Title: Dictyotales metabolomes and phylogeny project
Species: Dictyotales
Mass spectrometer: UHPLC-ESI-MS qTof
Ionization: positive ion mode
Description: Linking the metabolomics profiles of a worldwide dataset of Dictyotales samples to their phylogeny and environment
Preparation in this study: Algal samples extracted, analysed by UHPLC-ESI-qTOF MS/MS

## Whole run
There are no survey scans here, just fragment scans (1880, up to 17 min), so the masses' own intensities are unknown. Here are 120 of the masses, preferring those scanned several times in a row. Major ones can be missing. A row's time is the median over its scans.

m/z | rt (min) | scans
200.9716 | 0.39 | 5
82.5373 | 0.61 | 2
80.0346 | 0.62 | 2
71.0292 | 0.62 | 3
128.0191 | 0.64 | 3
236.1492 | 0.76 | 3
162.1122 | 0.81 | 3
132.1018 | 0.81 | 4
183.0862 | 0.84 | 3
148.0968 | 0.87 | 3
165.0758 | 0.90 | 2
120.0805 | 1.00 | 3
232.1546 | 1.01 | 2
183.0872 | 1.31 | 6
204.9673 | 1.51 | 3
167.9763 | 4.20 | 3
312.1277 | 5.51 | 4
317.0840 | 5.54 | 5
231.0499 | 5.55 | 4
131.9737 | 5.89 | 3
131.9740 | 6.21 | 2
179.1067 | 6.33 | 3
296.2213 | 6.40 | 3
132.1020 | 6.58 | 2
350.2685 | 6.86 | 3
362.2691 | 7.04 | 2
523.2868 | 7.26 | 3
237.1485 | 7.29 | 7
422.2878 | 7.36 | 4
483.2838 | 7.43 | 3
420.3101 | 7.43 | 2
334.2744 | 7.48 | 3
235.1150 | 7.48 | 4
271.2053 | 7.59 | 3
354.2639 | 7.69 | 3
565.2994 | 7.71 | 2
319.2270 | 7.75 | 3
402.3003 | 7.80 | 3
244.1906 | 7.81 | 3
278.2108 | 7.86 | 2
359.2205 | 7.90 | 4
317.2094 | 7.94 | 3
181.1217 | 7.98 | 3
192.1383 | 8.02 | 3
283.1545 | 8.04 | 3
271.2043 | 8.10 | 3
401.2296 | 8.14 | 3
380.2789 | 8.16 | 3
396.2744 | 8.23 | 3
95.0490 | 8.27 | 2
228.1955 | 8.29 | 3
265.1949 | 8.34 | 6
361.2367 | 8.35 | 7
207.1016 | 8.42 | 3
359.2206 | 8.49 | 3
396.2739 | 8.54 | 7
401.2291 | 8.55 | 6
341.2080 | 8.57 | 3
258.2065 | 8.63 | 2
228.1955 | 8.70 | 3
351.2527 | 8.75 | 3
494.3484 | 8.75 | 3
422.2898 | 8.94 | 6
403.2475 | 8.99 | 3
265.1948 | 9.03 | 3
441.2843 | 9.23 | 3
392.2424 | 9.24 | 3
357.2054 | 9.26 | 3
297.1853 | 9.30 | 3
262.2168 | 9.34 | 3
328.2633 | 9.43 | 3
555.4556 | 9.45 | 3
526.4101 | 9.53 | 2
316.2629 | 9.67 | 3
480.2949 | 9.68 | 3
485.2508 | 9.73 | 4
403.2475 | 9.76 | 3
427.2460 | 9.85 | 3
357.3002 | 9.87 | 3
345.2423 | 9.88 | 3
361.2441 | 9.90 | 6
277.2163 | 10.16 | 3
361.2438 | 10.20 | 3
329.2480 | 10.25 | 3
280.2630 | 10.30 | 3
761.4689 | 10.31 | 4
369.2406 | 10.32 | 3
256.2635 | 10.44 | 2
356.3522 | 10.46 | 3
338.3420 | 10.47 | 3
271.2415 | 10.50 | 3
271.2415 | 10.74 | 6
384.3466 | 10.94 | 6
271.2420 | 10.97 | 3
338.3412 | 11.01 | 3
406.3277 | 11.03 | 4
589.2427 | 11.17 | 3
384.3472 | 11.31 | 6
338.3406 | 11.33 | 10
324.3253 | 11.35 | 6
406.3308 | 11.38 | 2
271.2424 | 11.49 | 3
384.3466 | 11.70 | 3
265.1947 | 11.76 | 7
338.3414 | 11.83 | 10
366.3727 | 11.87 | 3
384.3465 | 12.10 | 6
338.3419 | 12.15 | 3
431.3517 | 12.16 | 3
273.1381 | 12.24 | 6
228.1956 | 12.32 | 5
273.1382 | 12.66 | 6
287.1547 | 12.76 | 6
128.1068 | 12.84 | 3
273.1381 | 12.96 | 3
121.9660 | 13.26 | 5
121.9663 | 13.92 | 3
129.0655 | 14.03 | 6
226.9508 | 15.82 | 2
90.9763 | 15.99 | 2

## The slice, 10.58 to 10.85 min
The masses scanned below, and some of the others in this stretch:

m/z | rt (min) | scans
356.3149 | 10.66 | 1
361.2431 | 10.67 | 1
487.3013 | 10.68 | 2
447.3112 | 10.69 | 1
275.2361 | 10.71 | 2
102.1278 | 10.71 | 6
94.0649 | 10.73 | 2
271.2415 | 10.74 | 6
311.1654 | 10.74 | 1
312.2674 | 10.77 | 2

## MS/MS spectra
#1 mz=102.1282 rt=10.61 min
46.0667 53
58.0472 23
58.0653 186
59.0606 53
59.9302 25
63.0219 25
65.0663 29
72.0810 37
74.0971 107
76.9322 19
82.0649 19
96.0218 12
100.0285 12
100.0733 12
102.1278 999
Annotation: [M+H]+ of C6H15N; best candidate, uncertain: Triethylamine, CCN(CC)CC. Likely class: Organonitrogen compounds. A better scan would help confirm this.
Peak assignments: 102.1278 C6H16N+ precursor; 74.0971 C4H12N+; 72.0810 C4H10N+; 58.0653 C3H8N+
Structure candidates for C6H15N [M+H]+, most likely first: 54% Triethylamine, CCN(CC)CC; 9% hexylamine, CCCCCCN; 37% something else

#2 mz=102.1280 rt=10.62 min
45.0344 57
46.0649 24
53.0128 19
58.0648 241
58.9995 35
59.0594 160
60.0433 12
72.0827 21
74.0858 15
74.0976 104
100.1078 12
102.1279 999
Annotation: [M+H]+ of C6H15N; best candidate, uncertain: Triethylamine, CCN(CC)CC. Likely class: Organonitrogen compounds. A better scan would help confirm this.
Peak assignments: 102.1279 C6H16N+ precursor; 74.0976 C4H12N+; 58.0648 C3H8N+; 46.0649 C2H8N+
Structure candidates for C6H15N [M+H]+, most likely first: 54% Triethylamine, CCN(CC)CC; 9% hexylamine, CCCCCCN; 37% something else

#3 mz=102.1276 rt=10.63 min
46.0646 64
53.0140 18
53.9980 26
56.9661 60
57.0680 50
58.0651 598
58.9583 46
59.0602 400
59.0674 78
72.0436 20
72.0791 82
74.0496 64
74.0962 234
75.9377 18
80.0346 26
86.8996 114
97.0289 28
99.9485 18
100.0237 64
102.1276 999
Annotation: [M+H]+ of C6H15N; best candidate, uncertain: Triethylamine, CCN(CC)CC. Likely class: Organonitrogen compounds. A better scan would help confirm this.
Peak assignments: 102.1276 C6H16N+ precursor; 74.0962 C4H12N+; 58.0651 C3H8N+; 46.0646 C2H8N+
Structure candidates for C6H15N [M+H]+, most likely first: 54% Triethylamine, CCN(CC)CC; 9% hexylamine, CCCCCCN; 37% something else

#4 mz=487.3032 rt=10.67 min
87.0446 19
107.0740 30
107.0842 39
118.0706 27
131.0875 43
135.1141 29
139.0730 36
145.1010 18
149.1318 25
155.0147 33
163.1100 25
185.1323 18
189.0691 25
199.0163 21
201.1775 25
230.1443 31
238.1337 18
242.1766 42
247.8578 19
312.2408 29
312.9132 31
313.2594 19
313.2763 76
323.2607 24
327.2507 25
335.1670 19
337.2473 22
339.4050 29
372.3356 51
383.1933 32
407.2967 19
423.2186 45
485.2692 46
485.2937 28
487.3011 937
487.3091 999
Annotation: By mass alone: 145.1010 C11H13+, 87.0446 C4H7O2+. No confident formula. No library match.

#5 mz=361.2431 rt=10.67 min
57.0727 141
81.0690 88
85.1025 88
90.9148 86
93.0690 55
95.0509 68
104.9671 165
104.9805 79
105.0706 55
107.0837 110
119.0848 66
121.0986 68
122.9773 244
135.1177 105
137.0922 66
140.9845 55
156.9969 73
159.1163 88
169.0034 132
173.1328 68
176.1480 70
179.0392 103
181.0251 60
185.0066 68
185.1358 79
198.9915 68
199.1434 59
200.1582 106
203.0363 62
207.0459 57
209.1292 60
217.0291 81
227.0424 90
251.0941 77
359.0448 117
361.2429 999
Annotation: By mass alone: 173.1328 C13H17+, 159.1163 C12H15+, 135.1177 C10H15+, 105.0706 C8H9+. No confident formula. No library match.

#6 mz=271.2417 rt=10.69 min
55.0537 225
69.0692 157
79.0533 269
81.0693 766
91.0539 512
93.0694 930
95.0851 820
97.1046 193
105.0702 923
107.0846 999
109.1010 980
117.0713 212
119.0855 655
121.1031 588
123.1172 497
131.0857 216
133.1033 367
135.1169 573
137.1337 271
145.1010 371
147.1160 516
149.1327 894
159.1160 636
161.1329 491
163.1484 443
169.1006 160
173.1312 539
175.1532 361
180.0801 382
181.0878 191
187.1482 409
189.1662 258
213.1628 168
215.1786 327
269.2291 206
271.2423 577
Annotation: Composition C20H31+; not identified further.
Peak assignments: 271.2423 C20H31+ precursor; 215.1786 C16H23+; 213.1628 C16H21+; 187.1482 C14H19+; 173.1312 C13H17+; 163.1484 C12H19+; 161.1329 C12H17+; 159.1160 C12H15+; 149.1327 C11H17+; 147.1160 C11H15+; 145.1010 C11H13+; 135.1169 C10H15+; 131.0857 C10H11+; 123.1172 C9H15+; 119.0855 C9H11+; 109.1010 C8H13+; 107.0846 C8H11+; 105.0702 C8H9+; 95.0851 C7H11+; 93.0694 C7H9+; 91.0539 C7H7+; 81.0693 C6H9+; 79.0533 C6H7+; 69.0692 C5H9+; 55.0537 C4H7+

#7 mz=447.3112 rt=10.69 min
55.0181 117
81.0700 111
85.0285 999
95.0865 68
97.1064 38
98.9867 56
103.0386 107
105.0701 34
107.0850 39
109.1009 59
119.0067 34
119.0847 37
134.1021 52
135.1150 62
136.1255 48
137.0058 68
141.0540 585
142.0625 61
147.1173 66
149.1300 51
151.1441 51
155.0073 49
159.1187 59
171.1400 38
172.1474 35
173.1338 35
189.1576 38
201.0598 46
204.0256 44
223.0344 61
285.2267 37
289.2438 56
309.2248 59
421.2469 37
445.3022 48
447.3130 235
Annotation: Ion formula probably C27H43O5+. A better scan would help confirm this.
Peak assignments: 447.3130 C27H43O5+ precursor; 147.1173 C11H15+; 141.0540 C7H9O3+; 109.1009 C8H13+; 103.0386 C4H7O3+; 95.0865 C7H11+; 85.0285 C4H5O2+; 81.0700 C6H9+; 55.0181 C3H3O+

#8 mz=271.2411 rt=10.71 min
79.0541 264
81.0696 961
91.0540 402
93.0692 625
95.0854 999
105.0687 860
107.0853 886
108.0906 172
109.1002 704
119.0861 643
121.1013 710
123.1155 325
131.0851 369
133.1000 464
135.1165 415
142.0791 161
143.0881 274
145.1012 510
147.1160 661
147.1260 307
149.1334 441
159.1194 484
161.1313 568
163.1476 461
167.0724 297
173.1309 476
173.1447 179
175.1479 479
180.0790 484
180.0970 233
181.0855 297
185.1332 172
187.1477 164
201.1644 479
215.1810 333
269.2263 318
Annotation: Composition C20H31+; not identified further.
Peak assignments: 201.1644 C15H21+; 187.1477 C14H19+; 185.1332 C14H17+; 175.1479 C13H19+; 163.1476 C12H19+; 161.1313 C12H17+; 149.1334 C11H17+; 147.1160 C11H15+; 145.1012 C11H13+; 135.1165 C10H15+; 133.1000 C10H13+; 131.0851 C10H11+; 123.1155 C9H15+; 121.1013 C9H13+; 119.0861 C9H11+; 109.1002 C8H13+; 107.0853 C8H11+; 105.0687 C8H9+; 95.0854 C7H11+; 93.0692 C7H9+; 91.0540 C7H7+; 81.0696 C6H9+; 79.0541 C6H7+

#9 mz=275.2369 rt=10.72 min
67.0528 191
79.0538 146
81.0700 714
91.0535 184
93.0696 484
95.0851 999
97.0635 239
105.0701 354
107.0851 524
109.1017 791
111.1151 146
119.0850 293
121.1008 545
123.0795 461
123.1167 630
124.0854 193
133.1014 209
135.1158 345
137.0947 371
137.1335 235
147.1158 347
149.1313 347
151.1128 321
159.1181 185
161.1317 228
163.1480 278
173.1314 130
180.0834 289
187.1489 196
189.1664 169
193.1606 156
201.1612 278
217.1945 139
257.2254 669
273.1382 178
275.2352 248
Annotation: Composition C19H31O+; not identified further.
Peak assignments: 275.2352 C19H31O+ precursor; 257.2254 C19H29+; 217.1945 C16H25+; 187.1489 C14H19+; 173.1314 C13H17+; 163.1480 C12H19+; 161.1317 C12H17+; 151.1128 C10H15O+; 149.1313 C11H17+; 147.1158 C11H15+; 137.1335 C10H17+; 135.1158 C10H15+; 133.1014 C10H13+; 123.1167 C9H15+; 123.0795 C8H11O+; 121.1008 C9H13+; 119.0850 C9H11+; 109.1017 C8H13+; 107.0851 C8H11+; 105.0701 C8H9+; 97.0635 C6H9O+; 95.0851 C7H11+; 93.0696 C7H9+; 91.0535 C7H7+; 81.0700 C6H9+; 79.0538 C6H7+

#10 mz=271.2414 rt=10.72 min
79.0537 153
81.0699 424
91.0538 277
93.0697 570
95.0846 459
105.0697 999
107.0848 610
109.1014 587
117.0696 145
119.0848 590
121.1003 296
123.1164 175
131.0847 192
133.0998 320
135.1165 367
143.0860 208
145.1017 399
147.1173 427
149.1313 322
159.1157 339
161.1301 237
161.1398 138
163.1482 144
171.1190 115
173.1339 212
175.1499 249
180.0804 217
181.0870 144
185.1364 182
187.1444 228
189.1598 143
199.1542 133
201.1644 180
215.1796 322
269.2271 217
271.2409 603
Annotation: Composition C20H31+; not identified further.
Peak assignments: 271.2409 C20H31+ precursor; 215.1796 C16H23+; 201.1644 C15H21+; 163.1482 C12H19+; 159.1157 C12H15+; 149.1313 C11H17+; 147.1173 C11H15+; 145.1017 C11H13+; 143.0860 C11H11+; 135.1165 C10H15+; 131.0847 C10H11+; 123.1164 C9H15+; 121.1003 C9H13+; 119.0848 C9H11+; 117.0696 C9H9+; 109.1014 C8H13+; 107.0848 C8H11+; 105.0697 C8H9+; 95.0846 C7H11+; 93.0697 C7H9+; 91.0538 C7H7+; 81.0699 C6H9+; 79.0537 C6H7+

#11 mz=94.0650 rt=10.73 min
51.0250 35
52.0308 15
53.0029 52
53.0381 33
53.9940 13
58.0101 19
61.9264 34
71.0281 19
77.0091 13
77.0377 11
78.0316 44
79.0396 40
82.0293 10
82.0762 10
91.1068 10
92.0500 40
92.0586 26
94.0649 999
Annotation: Composition C6H8N+; not identified further.

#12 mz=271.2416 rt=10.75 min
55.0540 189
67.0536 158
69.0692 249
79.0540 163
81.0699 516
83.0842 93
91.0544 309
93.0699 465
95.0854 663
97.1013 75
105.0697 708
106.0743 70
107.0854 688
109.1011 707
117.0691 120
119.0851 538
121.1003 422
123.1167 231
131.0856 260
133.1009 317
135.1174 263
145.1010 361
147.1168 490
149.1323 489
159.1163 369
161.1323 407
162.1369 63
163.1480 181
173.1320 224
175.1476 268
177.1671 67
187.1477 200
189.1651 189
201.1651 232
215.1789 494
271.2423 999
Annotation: Composition C20H31+; not identified further.
Peak assignments: 271.2423 C20H31+ precursor; 215.1789 C16H23+; 201.1651 C15H21+; 189.1651 C14H21+; 187.1477 C14H19+; 175.1476 C13H19+; 173.1320 C13H17+; 163.1480 C12H19+; 161.1323 C12H17+; 159.1163 C12H15+; 149.1323 C11H17+; 147.1168 C11H15+; 145.1010 C11H13+; 135.1174 C10H15+; 133.1009 C10H13+; 131.0856 C10H11+; 123.1167 C9H15+; 121.1003 C9H13+; 119.0851 C9H11+; 117.0691 C9H9+; 109.1011 C8H13+; 107.0854 C8H11+; 105.0697 C8H9+; 97.1013 C7H13+; 95.0854 C7H11+; 93.0699 C7H9+; 91.0544 C7H7+; 81.0699 C6H9+; 79.0540 C6H7+; 69.0692 C5H9+; 67.0536 C5H7+; 55.0540 C4H7+

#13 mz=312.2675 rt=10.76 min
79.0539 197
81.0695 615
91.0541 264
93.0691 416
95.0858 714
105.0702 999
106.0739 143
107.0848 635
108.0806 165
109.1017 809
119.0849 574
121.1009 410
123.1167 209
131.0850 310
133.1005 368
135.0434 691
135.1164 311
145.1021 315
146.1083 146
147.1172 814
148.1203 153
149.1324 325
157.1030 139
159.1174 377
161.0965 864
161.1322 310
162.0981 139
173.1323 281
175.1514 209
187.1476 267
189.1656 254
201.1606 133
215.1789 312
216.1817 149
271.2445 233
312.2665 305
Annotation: Ion formula probably C22H34N+.
Peak assignments: 312.2665 C22H34N+ precursor; 215.1789 C16H23+; 187.1476 C14H19+; 173.1323 C13H17+; 161.1322 C12H17+; 159.1174 C12H15+; 149.1324 C11H17+; 147.1172 C11H15+; 145.1021 C11H13+; 135.1164 C10H15+; 133.1005 C10H13+; 131.0850 C10H11+; 123.1167 C9H15+; 121.1009 C9H13+; 119.0849 C9H11+; 109.1017 C8H13+; 108.0806 C7H10N+; 107.0848 C8H11+; 105.0702 C8H9+; 95.0858 C7H11+; 93.0691 C7H9+; 91.0541 C7H7+; 81.0695 C6H9+; 79.0539 C6H7+

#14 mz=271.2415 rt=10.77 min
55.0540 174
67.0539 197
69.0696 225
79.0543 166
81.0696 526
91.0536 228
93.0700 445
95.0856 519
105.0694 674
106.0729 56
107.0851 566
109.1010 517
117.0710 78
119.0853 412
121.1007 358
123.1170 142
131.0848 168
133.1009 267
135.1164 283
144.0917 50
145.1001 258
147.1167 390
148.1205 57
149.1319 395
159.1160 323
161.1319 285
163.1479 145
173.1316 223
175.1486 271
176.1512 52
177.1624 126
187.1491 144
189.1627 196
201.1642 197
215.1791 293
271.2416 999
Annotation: Composition C20H31+; not identified further.
Peak assignments: 271.2416 C20H31+ precursor; 215.1791 C16H23+; 201.1642 C15H21+; 189.1627 C14H21+; 187.1491 C14H19+; 177.1624 C13H21+; 175.1486 C13H19+; 173.1316 C13H17+; 163.1479 C12H19+; 161.1319 C12H17+; 159.1160 C12H15+; 149.1319 C11H17+; 147.1167 C11H15+; 145.1001 C11H13+; 135.1164 C10H15+; 133.1009 C10H13+; 131.0848 C10H11+; 123.1170 C9H15+; 121.1007 C9H13+; 119.0853 C9H11+; 109.1010 C8H13+; 107.0851 C8H11+; 105.0694 C8H9+; 95.0856 C7H11+; 93.0700 C7H9+; 91.0536 C7H7+; 81.0696 C6H9+; 79.0543 C6H7+; 69.0696 C5H9+; 67.0539 C5H7+; 55.0540 C4H7+

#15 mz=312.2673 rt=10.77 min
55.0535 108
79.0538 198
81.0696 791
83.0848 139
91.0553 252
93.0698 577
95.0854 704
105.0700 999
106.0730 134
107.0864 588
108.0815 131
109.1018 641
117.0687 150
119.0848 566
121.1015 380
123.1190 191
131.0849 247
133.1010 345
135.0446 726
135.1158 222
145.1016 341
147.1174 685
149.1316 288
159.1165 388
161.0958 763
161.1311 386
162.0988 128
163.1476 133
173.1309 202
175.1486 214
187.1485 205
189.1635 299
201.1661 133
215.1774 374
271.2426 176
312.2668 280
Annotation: Ion formula probably C22H34N+.
Peak assignments: 312.2668 C22H34N+ precursor; 271.2426 C20H31+; 189.1635 C14H21+; 187.1485 C14H19+; 175.1486 C13H19+; 163.1476 C12H19+; 159.1165 C12H15+; 149.1316 C11H17+; 147.1174 C11H15+; 145.1016 C11H13+; 135.1158 C10H15+; 133.1010 C10H13+; 131.0849 C10H11+; 121.1015 C9H13+; 119.0848 C9H11+; 117.0687 C9H9+; 109.1018 C8H13+; 108.0815 C7H10N+; 107.0864 C8H11+; 105.0700 C8H9+; 95.0854 C7H11+; 93.0698 C7H9+; 91.0553 C7H7+; 83.0848 C6H11+; 81.0696 C6H9+; 79.0538 C6H7+; 55.0535 C4H7+

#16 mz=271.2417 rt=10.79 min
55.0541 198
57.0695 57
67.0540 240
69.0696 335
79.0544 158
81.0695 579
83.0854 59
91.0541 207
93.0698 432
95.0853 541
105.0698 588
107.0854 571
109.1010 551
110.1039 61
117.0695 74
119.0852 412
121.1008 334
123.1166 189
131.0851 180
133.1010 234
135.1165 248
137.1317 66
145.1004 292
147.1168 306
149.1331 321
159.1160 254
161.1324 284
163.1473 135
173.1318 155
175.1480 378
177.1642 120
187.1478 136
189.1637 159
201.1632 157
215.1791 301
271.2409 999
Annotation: Composition C20H31+; not identified further.
Peak assignments: 271.2409 C20H31+ precursor; 215.1791 C16H23+; 201.1632 C15H21+; 189.1637 C14H21+; 187.1478 C14H19+; 177.1642 C13H21+; 175.1480 C13H19+; 173.1318 C13H17+; 163.1473 C12H19+; 161.1324 C12H17+; 159.1160 C12H15+; 149.1331 C11H17+; 147.1168 C11H15+; 145.1004 C11H13+; 137.1317 C10H17+; 135.1165 C10H15+; 133.1010 C10H13+; 131.0851 C10H11+; 123.1166 C9H15+; 121.1008 C9H13+; 119.0852 C9H11+; 117.0695 C9H9+; 109.1010 C8H13+; 107.0854 C8H11+; 105.0698 C8H9+; 95.0853 C7H11+; 93.0698 C7H9+; 91.0541 C7H7+; 83.0854 C6H11+; 81.0695 C6H9+; 79.0544 C6H7+; 69.0696 C5H9+; 67.0540 C5H7+; 57.0695 C4H9+; 55.0541 C4H7+

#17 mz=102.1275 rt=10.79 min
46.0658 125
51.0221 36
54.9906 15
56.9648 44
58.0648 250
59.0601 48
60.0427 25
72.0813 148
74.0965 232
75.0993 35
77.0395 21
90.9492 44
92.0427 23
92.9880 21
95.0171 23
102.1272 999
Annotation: [M+H]+ of C6H15N, probably Triethylamine, CCN(CC)CC. Likely class: Organonitrogen compounds.
Peak assignments: 102.1272 C6H16N+ precursor; 74.0965 C4H12N+; 72.0813 C4H10N+; 58.0648 C3H8N+; 46.0658 C2H8N+
Structure candidates for C6H15N [M+H]+, most likely first: 80% Triethylamine, CCN(CC)CC; 20% something else

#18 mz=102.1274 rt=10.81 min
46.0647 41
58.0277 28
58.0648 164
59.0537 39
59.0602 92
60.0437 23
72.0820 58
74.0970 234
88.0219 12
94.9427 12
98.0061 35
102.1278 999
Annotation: [M+H]+ of C6H15N, probably Triethylamine, CCN(CC)CC. Likely class: Organonitrogen compounds.
Peak assignments: 102.1278 C6H16N+ precursor; 74.0970 C4H12N+; 72.0820 C4H10N+; 58.0648 C3H8N+; 46.0647 C2H8N+
Structure candidates for C6H15N [M+H]+, most likely first: 81% Triethylamine, CCN(CC)CC; 19% something else

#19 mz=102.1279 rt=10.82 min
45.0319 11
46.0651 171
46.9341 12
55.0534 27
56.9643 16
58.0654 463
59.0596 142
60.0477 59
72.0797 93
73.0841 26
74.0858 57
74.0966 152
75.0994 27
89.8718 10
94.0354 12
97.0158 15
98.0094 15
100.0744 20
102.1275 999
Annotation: [M+H]+ of C6H15N; best candidate, uncertain: Triethylamine, CCN(CC)CC. Likely class: Organonitrogen compounds. A better scan would help confirm this.
Peak assignments: 102.1275 C6H16N+ precursor; 74.0966 C4H12N+; 72.0797 C4H10N+; 58.0654 C3H8N+; 55.0534 C4H7+; 46.0651 C2H8N+
Structure candidates for C6H15N [M+H]+, most likely first: 63% Triethylamine, CCN(CC)CC; 37% something else

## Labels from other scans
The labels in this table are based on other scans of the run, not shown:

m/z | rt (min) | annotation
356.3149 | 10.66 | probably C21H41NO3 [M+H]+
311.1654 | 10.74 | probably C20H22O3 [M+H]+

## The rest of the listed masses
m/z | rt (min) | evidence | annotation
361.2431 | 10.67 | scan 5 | unknown
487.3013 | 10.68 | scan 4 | unknown
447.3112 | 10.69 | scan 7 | tentatively C27H43O5+
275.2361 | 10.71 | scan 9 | C19H31O+
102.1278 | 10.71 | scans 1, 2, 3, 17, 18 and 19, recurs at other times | likely Triethylamine, C6H15N [M+H]+, usually a lab contaminant (perhaps background, or a peak's tail)
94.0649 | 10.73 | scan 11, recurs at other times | probably C6H8N+ (perhaps background, or a peak's tail)
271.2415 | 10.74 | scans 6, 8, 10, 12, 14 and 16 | C20H31+
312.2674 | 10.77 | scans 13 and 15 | tentatively C22H34N+